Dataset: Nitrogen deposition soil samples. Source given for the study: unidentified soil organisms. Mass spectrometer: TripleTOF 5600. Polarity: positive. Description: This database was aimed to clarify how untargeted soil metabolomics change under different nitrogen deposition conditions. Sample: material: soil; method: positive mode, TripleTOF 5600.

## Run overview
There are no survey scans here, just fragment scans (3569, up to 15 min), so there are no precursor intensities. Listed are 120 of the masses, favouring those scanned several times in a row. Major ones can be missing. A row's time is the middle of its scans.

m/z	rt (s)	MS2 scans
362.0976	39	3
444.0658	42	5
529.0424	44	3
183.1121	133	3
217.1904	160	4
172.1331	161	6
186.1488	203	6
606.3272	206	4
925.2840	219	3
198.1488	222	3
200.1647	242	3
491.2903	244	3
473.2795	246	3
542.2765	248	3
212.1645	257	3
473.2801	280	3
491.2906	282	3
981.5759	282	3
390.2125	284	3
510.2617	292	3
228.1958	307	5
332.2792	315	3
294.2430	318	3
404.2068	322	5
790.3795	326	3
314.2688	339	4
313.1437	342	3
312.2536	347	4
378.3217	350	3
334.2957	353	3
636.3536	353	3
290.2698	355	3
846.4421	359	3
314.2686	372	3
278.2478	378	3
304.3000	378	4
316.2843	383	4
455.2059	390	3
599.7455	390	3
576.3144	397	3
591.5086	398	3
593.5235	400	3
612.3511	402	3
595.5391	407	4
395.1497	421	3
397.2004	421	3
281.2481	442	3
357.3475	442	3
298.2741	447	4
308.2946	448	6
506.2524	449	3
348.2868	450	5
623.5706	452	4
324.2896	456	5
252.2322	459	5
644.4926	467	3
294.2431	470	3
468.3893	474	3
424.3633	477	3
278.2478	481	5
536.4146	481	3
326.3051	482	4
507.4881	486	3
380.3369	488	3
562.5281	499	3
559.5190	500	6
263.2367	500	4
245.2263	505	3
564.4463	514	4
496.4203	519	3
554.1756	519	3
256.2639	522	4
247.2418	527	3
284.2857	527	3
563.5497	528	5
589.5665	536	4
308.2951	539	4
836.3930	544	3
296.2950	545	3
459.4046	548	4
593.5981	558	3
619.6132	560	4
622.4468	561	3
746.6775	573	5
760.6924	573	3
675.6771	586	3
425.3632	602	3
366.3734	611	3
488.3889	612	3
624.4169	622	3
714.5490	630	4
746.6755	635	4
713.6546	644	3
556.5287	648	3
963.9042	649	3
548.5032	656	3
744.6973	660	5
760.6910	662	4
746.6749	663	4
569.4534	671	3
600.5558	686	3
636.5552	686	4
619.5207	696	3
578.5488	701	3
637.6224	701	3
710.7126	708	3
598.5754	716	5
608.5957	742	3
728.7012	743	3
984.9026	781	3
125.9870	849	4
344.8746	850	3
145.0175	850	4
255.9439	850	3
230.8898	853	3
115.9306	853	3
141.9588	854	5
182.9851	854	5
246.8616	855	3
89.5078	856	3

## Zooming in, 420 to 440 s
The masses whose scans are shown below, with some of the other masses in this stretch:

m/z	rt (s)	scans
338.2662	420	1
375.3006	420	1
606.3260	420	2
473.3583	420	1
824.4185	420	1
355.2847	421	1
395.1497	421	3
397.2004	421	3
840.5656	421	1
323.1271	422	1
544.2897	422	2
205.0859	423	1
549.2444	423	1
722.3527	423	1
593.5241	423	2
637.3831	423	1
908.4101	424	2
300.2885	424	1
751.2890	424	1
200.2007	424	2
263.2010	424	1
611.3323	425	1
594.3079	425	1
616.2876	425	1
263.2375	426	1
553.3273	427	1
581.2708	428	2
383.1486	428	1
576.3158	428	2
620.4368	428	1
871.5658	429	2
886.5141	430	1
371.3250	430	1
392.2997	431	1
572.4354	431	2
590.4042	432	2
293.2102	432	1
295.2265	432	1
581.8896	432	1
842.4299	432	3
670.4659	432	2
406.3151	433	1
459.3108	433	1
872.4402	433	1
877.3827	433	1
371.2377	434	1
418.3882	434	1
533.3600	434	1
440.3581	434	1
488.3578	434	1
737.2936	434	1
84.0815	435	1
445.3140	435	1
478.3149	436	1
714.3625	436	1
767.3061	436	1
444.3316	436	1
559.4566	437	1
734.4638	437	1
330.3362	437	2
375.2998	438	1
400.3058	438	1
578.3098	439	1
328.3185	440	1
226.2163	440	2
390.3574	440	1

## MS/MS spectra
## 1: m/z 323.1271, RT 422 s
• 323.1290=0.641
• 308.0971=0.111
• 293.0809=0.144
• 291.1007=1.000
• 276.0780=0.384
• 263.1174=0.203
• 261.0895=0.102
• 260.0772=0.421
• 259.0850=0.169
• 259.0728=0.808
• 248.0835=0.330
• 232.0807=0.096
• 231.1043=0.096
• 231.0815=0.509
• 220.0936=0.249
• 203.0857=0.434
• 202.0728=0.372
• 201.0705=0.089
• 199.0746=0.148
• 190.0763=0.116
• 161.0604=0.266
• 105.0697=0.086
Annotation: The ion is C20H19O4+.
Fragment ions:
- 323.1290 precursor
- 293.0809 C18H13O4+ (C2H6 lost)
- 291.1007 C19H15O3+ (CH4O lost)
- 261.0895 C18H13O2+ (C2H6O2 lost)
- 259.0728 C18H11O2+
- 231.0815 C17H11O+ (C3H8O3 lost)
- 203.0857 C16H11+ (C4H8O4 lost)
- 201.0705 C16H9+ (C4H10O4 lost)
- 199.0746 C13H11O2+ (C7H8O2 lost)
- 161.0604 C10H9O2+ (C10H10O2 lost)
- 105.0697 C8H9+

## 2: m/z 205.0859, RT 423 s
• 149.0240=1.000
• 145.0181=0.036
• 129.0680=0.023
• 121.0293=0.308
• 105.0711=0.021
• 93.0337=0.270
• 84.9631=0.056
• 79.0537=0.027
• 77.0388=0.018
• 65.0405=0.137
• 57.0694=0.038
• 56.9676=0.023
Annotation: The ion is C12H13O3+.
Fragment ions:
- 149.0240 C8H5O3+ (C4H8 lost)
- 121.0293 C7H5O2+ (C5H8O lost)
- 93.0337 C6H5O+ (C6H8O2 lost)

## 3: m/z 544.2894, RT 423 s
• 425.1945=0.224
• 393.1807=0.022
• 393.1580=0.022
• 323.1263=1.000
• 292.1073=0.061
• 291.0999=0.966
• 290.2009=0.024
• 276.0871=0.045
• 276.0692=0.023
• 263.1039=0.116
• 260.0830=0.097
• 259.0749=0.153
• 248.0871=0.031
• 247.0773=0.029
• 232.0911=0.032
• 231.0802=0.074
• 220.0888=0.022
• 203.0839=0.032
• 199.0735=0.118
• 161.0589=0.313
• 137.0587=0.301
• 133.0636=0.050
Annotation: Likely formula C30H38O8 ([M+NH4]+, ion C30H42NO8+).
Fragment ions:
- 425.1945 C25H29O6+ (C5H13NO2 lost)
- 323.1263 C20H19O4+
- 291.0999 C19H15O3+
- 276.0871 C14H14NO5+
- 263.1039 C18H15O2+
- 259.0749 C18H11O2+
- 231.0802 C17H11O+
- 199.0735 C13H11O2+
- 161.0589 C10H9O2+
- 137.0587 C8H9O2+
- 133.0636 C9H9O+
Candidates for C30H38O8 [M+NH4]+, with the chance of each:
- COc1cc(C2Oc3c(OC)cc(C=CCOC(=O)CC(C)C)cc3C2COC(=O)CC(C)C)ccc1O, p=49%
- none of these, p=51%

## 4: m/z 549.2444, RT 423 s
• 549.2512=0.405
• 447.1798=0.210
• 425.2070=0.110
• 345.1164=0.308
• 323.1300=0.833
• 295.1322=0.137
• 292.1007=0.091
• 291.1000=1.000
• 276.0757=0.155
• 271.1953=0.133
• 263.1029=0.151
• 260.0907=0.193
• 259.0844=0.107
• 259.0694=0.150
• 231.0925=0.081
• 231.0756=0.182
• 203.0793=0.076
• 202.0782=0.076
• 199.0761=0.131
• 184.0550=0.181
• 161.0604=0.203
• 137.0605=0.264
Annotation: Elutes with scan 3, and together they fit one molecule, C30H38O8, as [M+NH4]+ there and [M+Na]+ here. Tentatively COc1cc(C2Oc3c(OC)cc(C=CCOC(=O)CC(C)C)cc3C2COC(=O)CC(C)C)ccc1O (C30H38O8, [M+Na]+).
Fragment ions:
- 549.2512 precursor
- 323.1300 C20H19O4+
- 263.1029 C16H16NaO2+
- 231.0756 C15H12NaO+
- 199.0761 C13H11O2+
- 161.0604 C10H9O2+
- 137.0605 C8H9O2+
Candidates for C30H38O8 [M+Na]+, with the chance of each:
- COc1cc(C2Oc3c(OC)cc(C=CCOC(=O)CC(C)C)cc3C2COC(=O)CC(C)C)ccc1O, p=70%
- none of these, p=30%

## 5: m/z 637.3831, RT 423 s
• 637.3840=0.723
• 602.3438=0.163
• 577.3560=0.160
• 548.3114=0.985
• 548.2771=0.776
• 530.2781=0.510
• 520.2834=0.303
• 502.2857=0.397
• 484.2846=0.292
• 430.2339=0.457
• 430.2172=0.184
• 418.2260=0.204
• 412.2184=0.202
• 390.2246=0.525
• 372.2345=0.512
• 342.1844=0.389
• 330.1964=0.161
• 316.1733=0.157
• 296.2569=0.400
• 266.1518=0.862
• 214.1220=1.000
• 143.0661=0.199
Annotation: Losses from the precursor: H2O + NH3 to 602.3438. No formula scored well. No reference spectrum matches.

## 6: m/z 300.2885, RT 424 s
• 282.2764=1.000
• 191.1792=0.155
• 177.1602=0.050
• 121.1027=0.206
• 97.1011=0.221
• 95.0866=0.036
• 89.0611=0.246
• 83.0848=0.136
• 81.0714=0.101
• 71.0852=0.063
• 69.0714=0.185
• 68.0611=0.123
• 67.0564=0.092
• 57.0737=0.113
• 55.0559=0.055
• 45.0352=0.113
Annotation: The ion is C18H38NO2+. Class: Fatty Acyls.
Fragment ions:
- 282.2764 C18H36NO+ (H2O lost)
- 121.1027 C9H13+
- 97.1011 C7H13+
- 83.0848 C6H11+
- 81.0714 C6H9+
- 71.0852 C5H11+
- 69.0714 C5H9+
Candidates for C18H37NO2 [M+H]+, with the chance of each:
- 18-aminooctadecanoic acid, NCCCCCCCCCCCCCCCCCC(=O)O, p=42%
- 17-aminooctadecanoic acid, CC(N)CCCCCCCCCCCCCCCC(=O)O, p=4%
- none of these, p=54%

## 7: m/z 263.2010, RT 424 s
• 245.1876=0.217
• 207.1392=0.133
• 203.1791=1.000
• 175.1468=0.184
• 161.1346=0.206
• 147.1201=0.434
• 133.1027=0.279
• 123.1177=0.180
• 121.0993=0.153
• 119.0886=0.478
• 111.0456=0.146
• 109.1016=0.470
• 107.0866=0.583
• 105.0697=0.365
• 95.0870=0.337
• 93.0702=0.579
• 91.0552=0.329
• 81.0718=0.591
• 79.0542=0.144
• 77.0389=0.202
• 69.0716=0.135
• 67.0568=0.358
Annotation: The ion is C17H27O2+.
Fragment ions:
- 245.1876 C17H25O+ (H2O lost)
- 207.1392 C13H19O2+ (C4H8 lost)
- 203.1791 C15H23+ (C2H4O2 lost)
- 175.1468 C13H19+ (C4H8O2 lost)
- 123.1177 C9H15+ (C8H12O2 lost)
- 121.0993 C9H13+ (C8H14O2 lost)
- 111.0456 C6H7O2+ (C11H20 lost)
- 109.1016 C8H13+ (C9H14O2 lost)
- 107.0866 C8H11+ (C9H16O2 lost)
- 105.0697 C8H9+ (C9H18O2 lost)
- 95.0870 C7H11+ (C10H16O2 lost)
- 93.0702 C7H9+ (C10H18O2 lost)
- 91.0552 C7H7+ (C10H20O2 lost)
- 79.0542 C6H7+ (C11H20O2 lost)
- 77.0389 C6H5+ (C11H22O2 lost)

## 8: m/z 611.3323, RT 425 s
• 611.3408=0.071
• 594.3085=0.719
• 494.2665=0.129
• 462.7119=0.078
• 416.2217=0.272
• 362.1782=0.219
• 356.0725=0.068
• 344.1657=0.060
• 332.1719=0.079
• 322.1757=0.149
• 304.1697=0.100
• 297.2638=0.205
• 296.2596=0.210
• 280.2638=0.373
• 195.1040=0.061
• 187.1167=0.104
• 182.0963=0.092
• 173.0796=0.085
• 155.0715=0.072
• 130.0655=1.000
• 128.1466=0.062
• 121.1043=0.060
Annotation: Losses from the precursor: NH3 to 594.3085. Low-mass fragments fit 130.0655 C9H8N+. Candidate ion formulas, none certain: C34H47N2O8+ 0.32; C26H51N4O10S+ 0.12. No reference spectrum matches.

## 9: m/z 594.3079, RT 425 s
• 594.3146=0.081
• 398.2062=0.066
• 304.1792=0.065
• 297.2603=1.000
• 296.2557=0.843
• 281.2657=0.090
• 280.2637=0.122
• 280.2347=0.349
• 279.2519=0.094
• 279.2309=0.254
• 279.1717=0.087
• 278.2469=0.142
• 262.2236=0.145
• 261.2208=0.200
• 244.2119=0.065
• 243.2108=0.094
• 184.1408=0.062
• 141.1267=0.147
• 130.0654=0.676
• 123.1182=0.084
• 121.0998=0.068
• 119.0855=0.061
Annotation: Low-mass fragments fit 130.0654 C9H8N+, 123.1182 C9H15+. No formula scored well. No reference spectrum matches.

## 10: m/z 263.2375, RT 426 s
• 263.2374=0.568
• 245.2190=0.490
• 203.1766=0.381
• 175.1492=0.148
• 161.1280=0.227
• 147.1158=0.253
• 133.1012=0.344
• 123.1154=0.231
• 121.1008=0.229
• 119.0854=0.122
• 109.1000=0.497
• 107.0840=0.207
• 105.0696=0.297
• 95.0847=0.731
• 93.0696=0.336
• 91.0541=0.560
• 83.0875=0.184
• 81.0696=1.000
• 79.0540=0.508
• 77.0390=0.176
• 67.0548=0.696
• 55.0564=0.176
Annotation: Ion formula probably C18H31O+.
Fragment ions:
- 263.2374 precursor
- 175.1492 C13H19+ (C5H12O lost)
- 147.1158 C11H15+ (C7H16O lost)
- 133.1012 C10H13+ (C8H18O lost)
- 123.1154 C9H15+ (C9H16O lost)
- 121.1008 C9H13+ (C9H18O lost)
- 119.0854 C9H11+ (C9H20O lost)
- 109.1000 C8H13+ (C10H18O lost)
- 107.0840 C8H11+ (C10H20O lost)
- 105.0696 C8H9+ (C10H22O lost)
- 95.0847 C7H11+ (C11H20O lost)
- 93.0696 C7H9+ (C11H22O lost)
- 91.0541 C7H7+ (C11H24O lost)
- 81.0696 C6H9+ (C12H22O lost)
- 79.0540 C6H7+ (C12H24O lost)
- 77.0390 C6H5+ (C12H26O lost)
- 67.0548 C5H7+ (C13H24O lost)

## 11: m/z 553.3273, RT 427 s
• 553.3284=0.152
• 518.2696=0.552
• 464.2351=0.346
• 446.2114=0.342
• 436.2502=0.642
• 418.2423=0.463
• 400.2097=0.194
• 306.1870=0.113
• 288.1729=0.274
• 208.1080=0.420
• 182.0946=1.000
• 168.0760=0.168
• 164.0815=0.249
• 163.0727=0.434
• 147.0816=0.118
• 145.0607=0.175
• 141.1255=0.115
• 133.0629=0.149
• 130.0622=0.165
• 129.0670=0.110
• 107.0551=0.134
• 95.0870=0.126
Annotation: Low-mass fragments fit 95.0870 C7H11+. No formula scored well. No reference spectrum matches.

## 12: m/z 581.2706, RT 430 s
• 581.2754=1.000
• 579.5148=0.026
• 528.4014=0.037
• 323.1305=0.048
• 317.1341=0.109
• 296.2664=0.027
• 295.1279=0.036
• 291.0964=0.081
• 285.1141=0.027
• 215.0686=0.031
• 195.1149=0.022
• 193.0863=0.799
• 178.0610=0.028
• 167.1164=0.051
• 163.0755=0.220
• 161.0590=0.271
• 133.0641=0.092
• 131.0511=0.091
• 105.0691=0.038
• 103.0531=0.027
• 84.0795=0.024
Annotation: Tentatively COc1cc(C(OC)C(COC(=O)CC(C)C)Oc2ccc(C=CCOC(=O)CC(C)C)cc2OC)ccc1O (C31H42O9, [M+Na]+).
Fragment ions:
- 581.2754 precursor
- 295.1279 C17H20NaO3+
- 291.0964 C17H16NaO3+
- 193.0863 C11H13O3+
- 163.0755 C10H11O2+
- 161.0590 C10H9O2+
- 133.0641 C9H9O+
- 105.0691 C8H9+
Candidates for C31H42O9 [M+Na]+, with the chance of each:
- COc1cc(C(OC)C(COC(=O)CC(C)C)Oc2ccc(C=CCOC(=O)CC(C)C)cc2OC)ccc1O, p=52%
- none of these, p=48%

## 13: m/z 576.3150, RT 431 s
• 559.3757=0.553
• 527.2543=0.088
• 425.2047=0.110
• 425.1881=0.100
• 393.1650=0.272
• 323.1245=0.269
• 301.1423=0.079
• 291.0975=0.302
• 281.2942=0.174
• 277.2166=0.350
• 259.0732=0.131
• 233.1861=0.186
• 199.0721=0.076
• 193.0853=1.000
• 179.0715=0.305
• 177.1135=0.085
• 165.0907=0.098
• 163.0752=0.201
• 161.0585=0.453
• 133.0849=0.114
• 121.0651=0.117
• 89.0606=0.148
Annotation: Appears at about the same time as scan 12, and the two masses fit one molecule, C31H42O9, as [M+Na]+ there and [M+NH4]+ here. The ion is then C31H46NO9+.
Fragment ions:
- 301.1423 C18H21O4+
- 277.2166 C18H29O2+
- 259.0732 C18H11O2+
- 193.0853 C11H13O3+
- 179.0715 C10H11O3+
- 165.0907 C10H13O2+
- 163.0752 C10H11O2+
- 161.0585 C10H9O2+
- 121.0651 C8H9O+

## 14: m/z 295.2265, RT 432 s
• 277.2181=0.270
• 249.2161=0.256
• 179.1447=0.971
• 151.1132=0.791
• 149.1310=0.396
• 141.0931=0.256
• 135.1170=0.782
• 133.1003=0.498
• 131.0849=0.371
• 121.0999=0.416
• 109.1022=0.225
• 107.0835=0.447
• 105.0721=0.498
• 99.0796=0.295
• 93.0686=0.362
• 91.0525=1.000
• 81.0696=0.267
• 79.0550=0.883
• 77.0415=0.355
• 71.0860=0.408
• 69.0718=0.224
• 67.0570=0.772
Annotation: Likely formula C18H30O3 ([M+H]+, ion C18H31O3+).
Fragment ions:
- 277.2181 C18H29O2+ (H2O lost)
- 179.1447 C12H19O+ (C6H12O2 lost)
- 151.1132 C10H15O+ (C8H16O2 lost)
- 149.1310 C11H17+ (C7H14O3 lost)
- 135.1170 C10H15+ (C8H16O3 lost)
- 133.1003 C10H13+ (C8H18O3 lost)
- 131.0849 C10H11+
- 121.0999 C9H13+ (C9H18O3 lost)
- 109.1022 C8H13+ (C10H18O3 lost)
- 99.0796 C6H11O+ (C12H20O2 lost)
- 93.0686 C7H9+
- 91.0525 C7H7+
- 81.0696 C6H9+
- 79.0550 C6H7+
- 71.0860 C5H11+

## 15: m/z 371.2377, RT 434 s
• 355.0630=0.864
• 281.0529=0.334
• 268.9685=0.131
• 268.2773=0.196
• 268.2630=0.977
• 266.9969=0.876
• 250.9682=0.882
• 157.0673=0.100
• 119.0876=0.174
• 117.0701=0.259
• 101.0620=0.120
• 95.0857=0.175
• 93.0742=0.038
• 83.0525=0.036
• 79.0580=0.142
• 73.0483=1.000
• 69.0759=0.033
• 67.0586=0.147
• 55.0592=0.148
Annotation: Low-mass fragments fit 117.0701 C9H9+, 95.0857 C7H11+. No formula scored well. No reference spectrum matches.

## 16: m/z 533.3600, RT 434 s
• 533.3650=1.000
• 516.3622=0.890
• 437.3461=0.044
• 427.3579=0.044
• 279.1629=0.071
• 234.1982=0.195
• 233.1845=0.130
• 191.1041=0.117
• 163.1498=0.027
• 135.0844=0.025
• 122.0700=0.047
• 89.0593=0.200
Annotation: Likely formula C26H54O9 ([M+Na]+, ion C26H54NaO9+). This ion alone may not settle the call.
Fragment ions:
- 533.3650 precursor
- 437.3461 C23H49O7+ (C3H5NaO2 lost)
- 89.0593 C4H9O2+

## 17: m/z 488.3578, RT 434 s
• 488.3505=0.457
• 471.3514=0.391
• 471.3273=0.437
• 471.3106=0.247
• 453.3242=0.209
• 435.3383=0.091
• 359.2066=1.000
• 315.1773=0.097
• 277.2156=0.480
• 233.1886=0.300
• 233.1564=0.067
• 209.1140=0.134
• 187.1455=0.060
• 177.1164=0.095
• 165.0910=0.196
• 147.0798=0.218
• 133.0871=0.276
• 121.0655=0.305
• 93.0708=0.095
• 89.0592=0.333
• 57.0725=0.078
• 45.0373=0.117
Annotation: The ion is C26H50NO7+.
Fragment ions:
- 471.3273 C26H47O7+ (NH3 lost)
- 453.3242 C26H45O6+ (H2O + NH3 lost)
- 359.2066 C18H31O7+ (C8H19N lost)
- 315.1773 C16H27O6+ (C10H23NO lost)
- 233.1886 C16H25O+
- 165.0910 C10H13O2+
- 147.0798 C10H11O+
- 121.0655 C8H9O+
- 93.0708 C7H9+

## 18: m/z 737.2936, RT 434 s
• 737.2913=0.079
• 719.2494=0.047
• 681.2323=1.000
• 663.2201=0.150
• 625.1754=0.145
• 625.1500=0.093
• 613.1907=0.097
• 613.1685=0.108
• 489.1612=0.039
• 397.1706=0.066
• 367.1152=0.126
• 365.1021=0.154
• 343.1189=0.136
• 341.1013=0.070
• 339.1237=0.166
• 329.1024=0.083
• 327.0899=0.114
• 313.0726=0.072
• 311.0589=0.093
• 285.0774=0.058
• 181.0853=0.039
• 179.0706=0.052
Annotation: Losses from the precursor: C4H8 to 681.2323. Candidate ion formulas, none certain: C39H49N2O8S2+ 0.27. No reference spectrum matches.

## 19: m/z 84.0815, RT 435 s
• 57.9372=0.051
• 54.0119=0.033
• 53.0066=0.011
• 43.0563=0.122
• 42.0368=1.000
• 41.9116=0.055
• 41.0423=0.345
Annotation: The ion is C5H10N+. A better scan would help confirm this. Much of the strong signal is not assigned to this ion.

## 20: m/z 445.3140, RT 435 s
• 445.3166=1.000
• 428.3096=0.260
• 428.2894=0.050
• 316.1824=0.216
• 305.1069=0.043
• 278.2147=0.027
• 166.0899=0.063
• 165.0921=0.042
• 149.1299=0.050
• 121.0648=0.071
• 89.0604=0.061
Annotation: Likely formula C22H46O7 ([M+Na]+, ion C22H46NaO7+). Class: Organooxygen compounds. This ion alone may not settle the call.
Fragment ions:
- 445.3166 precursor
- 165.0921 C10H13O2+
- 121.0648 C8H9O+
- 89.0604 C4H9O2+

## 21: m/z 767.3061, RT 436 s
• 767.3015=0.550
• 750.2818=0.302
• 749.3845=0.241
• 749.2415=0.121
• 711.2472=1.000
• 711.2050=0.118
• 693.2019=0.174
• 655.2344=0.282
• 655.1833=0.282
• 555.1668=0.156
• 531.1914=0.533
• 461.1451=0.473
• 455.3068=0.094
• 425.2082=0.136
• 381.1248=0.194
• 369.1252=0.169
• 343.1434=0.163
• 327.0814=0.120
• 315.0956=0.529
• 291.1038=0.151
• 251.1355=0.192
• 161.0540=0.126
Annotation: Losses from the precursor: NH3 to 750.2818, C4H8 to 711.2472. No formula scored well. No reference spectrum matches.

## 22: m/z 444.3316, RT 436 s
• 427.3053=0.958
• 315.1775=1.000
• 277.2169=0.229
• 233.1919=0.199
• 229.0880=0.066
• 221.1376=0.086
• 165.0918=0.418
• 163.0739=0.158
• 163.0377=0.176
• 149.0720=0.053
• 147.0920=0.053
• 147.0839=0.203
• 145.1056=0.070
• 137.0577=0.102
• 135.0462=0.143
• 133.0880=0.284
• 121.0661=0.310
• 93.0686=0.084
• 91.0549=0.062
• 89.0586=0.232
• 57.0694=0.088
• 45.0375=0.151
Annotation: The ion is C24H46NO6+.
Fragment ions:
- 427.3053 C24H43O6+ (NH3 lost)
- 315.1775 C16H27O6+ (C8H19N lost)
- 233.1919 C16H25O+
- 165.0918 C10H13O2+
- 163.0739 C10H11O2+
- 163.0377 C9H7O3+
- 121.0661 C8H9O+
- 93.0686 C7H9+
- 91.0549 C7H7+
- 57.0694 C4H9+

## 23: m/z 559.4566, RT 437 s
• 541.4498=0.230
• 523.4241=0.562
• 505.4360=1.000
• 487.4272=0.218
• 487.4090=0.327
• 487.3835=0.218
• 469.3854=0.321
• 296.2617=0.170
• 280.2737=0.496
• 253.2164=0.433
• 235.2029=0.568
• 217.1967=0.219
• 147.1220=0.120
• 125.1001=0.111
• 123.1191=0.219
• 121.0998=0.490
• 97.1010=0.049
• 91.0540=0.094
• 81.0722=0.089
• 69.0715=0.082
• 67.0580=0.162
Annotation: Likely formula C32H62O7 ([M+H]+, ion C32H63O7+). A better scan would help confirm this.
Fragment ions:
- 541.4498 C32H61O6+ (H2O lost)
- 487.4090 C32H55O3+
- 469.3854 C28H53O5+ (C4H10O2 lost)
- 253.2164 C16H29O2+
- 235.2029 C16H27O+
- 217.1967 C16H25+
- 121.0998 C9H13+
- 97.1010 C7H13+
- 91.0540 C7H7+

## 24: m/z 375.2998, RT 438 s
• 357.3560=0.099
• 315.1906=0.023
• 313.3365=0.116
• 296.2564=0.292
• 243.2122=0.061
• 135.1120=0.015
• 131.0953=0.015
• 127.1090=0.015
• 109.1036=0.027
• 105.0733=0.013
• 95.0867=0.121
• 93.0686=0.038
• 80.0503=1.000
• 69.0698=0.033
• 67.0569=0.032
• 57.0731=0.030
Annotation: Likely formula C23H38N2O2 ([M+H]+, ion C23H39N2O2+). A better scan would help confirm this.
Fragment ions:
- 296.2564 C18H34NO2+ (C5H5N lost)
- 243.2122 C18H27+ (C5H12N2O2 lost)
- 95.0867 C7H11+
- 80.0503 C5H6N+

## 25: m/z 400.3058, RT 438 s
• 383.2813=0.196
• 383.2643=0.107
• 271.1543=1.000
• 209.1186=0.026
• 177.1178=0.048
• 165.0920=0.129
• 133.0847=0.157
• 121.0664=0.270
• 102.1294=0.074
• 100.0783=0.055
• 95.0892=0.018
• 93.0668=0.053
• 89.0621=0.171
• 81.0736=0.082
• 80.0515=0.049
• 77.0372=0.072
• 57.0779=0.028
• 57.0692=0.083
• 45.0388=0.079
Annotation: Tentatively Triton X-45(n=4), CC(C)(C)CC(C)(C)c1ccc(OCCOCCOCCOCCO)cc1 (C22H38O5, [M+NH4]+). Class: Benzene and substituted derivatives.
Fragment ions:
- 383.2813 C22H39O5+ (NH3 lost)
- 271.1543 C14H23O5+ (C8H19N lost)
- 165.0920 C10H13O2+
- 77.0372 C6H5+
- 57.0692 C4H9+
Candidates for C22H38O5 [M+NH4]+, with the chance of each:
- Triton X-45(n=4), CC(C)(C)CC(C)(C)c1ccc(OCCOCCOCCOCCO)cc1, p=53%
- none of these, p=47%

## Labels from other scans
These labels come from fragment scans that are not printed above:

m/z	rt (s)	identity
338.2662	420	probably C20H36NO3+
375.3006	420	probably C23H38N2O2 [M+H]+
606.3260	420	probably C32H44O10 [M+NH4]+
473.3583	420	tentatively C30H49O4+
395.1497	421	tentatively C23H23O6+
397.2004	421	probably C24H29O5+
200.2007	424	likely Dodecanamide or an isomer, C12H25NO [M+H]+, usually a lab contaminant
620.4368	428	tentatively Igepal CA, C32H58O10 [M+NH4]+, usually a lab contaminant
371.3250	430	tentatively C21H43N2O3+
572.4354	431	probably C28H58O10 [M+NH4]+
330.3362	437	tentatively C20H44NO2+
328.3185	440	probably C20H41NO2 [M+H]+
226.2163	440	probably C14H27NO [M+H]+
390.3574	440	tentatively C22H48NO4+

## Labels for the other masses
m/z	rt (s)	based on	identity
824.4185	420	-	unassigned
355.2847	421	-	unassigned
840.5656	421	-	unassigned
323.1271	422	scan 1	C20H19O4+
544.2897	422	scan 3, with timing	probably [M+NH4]+ of the molecule that gives 549.2444 (C30H38O8)
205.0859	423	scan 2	C12H13O3+
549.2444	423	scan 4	tentatively COc1cc(C2Oc3c(OC)cc(C=CCOC(=O)CC(C)C)cc3C2COC(=O)CC(C)C)ccc1O, C30H38O8 [M+Na]+
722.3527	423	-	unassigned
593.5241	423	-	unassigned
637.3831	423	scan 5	unassigned
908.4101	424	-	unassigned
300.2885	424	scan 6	C18H38NO2+
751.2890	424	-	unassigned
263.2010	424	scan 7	C17H27O2+
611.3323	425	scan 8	unassigned
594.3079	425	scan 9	unassigned
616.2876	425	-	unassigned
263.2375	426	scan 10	tentatively C18H31O+
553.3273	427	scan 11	unassigned
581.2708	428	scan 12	tentatively COc1cc(C(OC)C(COC(=O)CC(C)C)Oc2ccc(C=CCOC(=O)CC(C)C)cc2OC)ccc1O, C31H42O9 [M+Na]+
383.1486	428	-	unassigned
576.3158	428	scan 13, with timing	probably [M+NH4]+ of the molecule that gives 581.2708 (C31H42O9)
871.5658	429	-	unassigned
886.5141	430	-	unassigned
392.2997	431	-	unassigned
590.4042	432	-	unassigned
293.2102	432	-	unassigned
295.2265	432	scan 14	probably C18H30O3 [M+H]+
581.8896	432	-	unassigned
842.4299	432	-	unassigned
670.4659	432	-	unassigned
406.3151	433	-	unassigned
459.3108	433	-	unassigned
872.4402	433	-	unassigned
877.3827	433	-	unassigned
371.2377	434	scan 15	unassigned
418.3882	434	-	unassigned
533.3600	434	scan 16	probably C26H54O9 [M+Na]+
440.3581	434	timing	probably [M+NH4]+ of the molecule that gives 445.3140 (C22H46O7)
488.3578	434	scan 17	C26H50NO7+
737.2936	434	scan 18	unassigned
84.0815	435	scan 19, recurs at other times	probably C5H10N+ (the spectrum may be mixed) (perhaps background, or a peak's tail)
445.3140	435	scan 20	probably C22H46O7 [M+Na]+
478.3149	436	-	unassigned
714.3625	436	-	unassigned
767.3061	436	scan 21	unassigned
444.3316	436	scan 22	C24H46NO6+
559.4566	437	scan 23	probably C32H62O7 [M+H]+
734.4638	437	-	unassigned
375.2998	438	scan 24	probably C23H38N2O2 [M+H]+
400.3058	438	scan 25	tentatively Triton X-45(n=4), C22H38O5 [M+NH4]+, usually a lab contaminant
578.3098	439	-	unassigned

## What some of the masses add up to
- At 423 s, 2 masses probably come from one molecule, tentatively COc1cc(C2Oc3c(OC)cc(C=CCOC(=O)CC(C)C)cc3C2COC(=O)CC(C)C)ccc1O (C30H38O8): 549.2444 [M+Na]+ and 544.2897 [M+NH4]+.
- At 428 s, 2 masses probably come from one molecule, tentatively COc1cc(C(OC)C(COC(=O)CC(C)C)Oc2ccc(C=CCOC(=O)CC(C)C)cc2OC)ccc1O (C31H42O9): 581.2708 [M+Na]+ and 576.3158 [M+NH4]+.
- At 435 s, 2 masses probably come from one molecule, C22H46O7: 445.3140 [M+Na]+ and 440.3581 [M+NH4]+.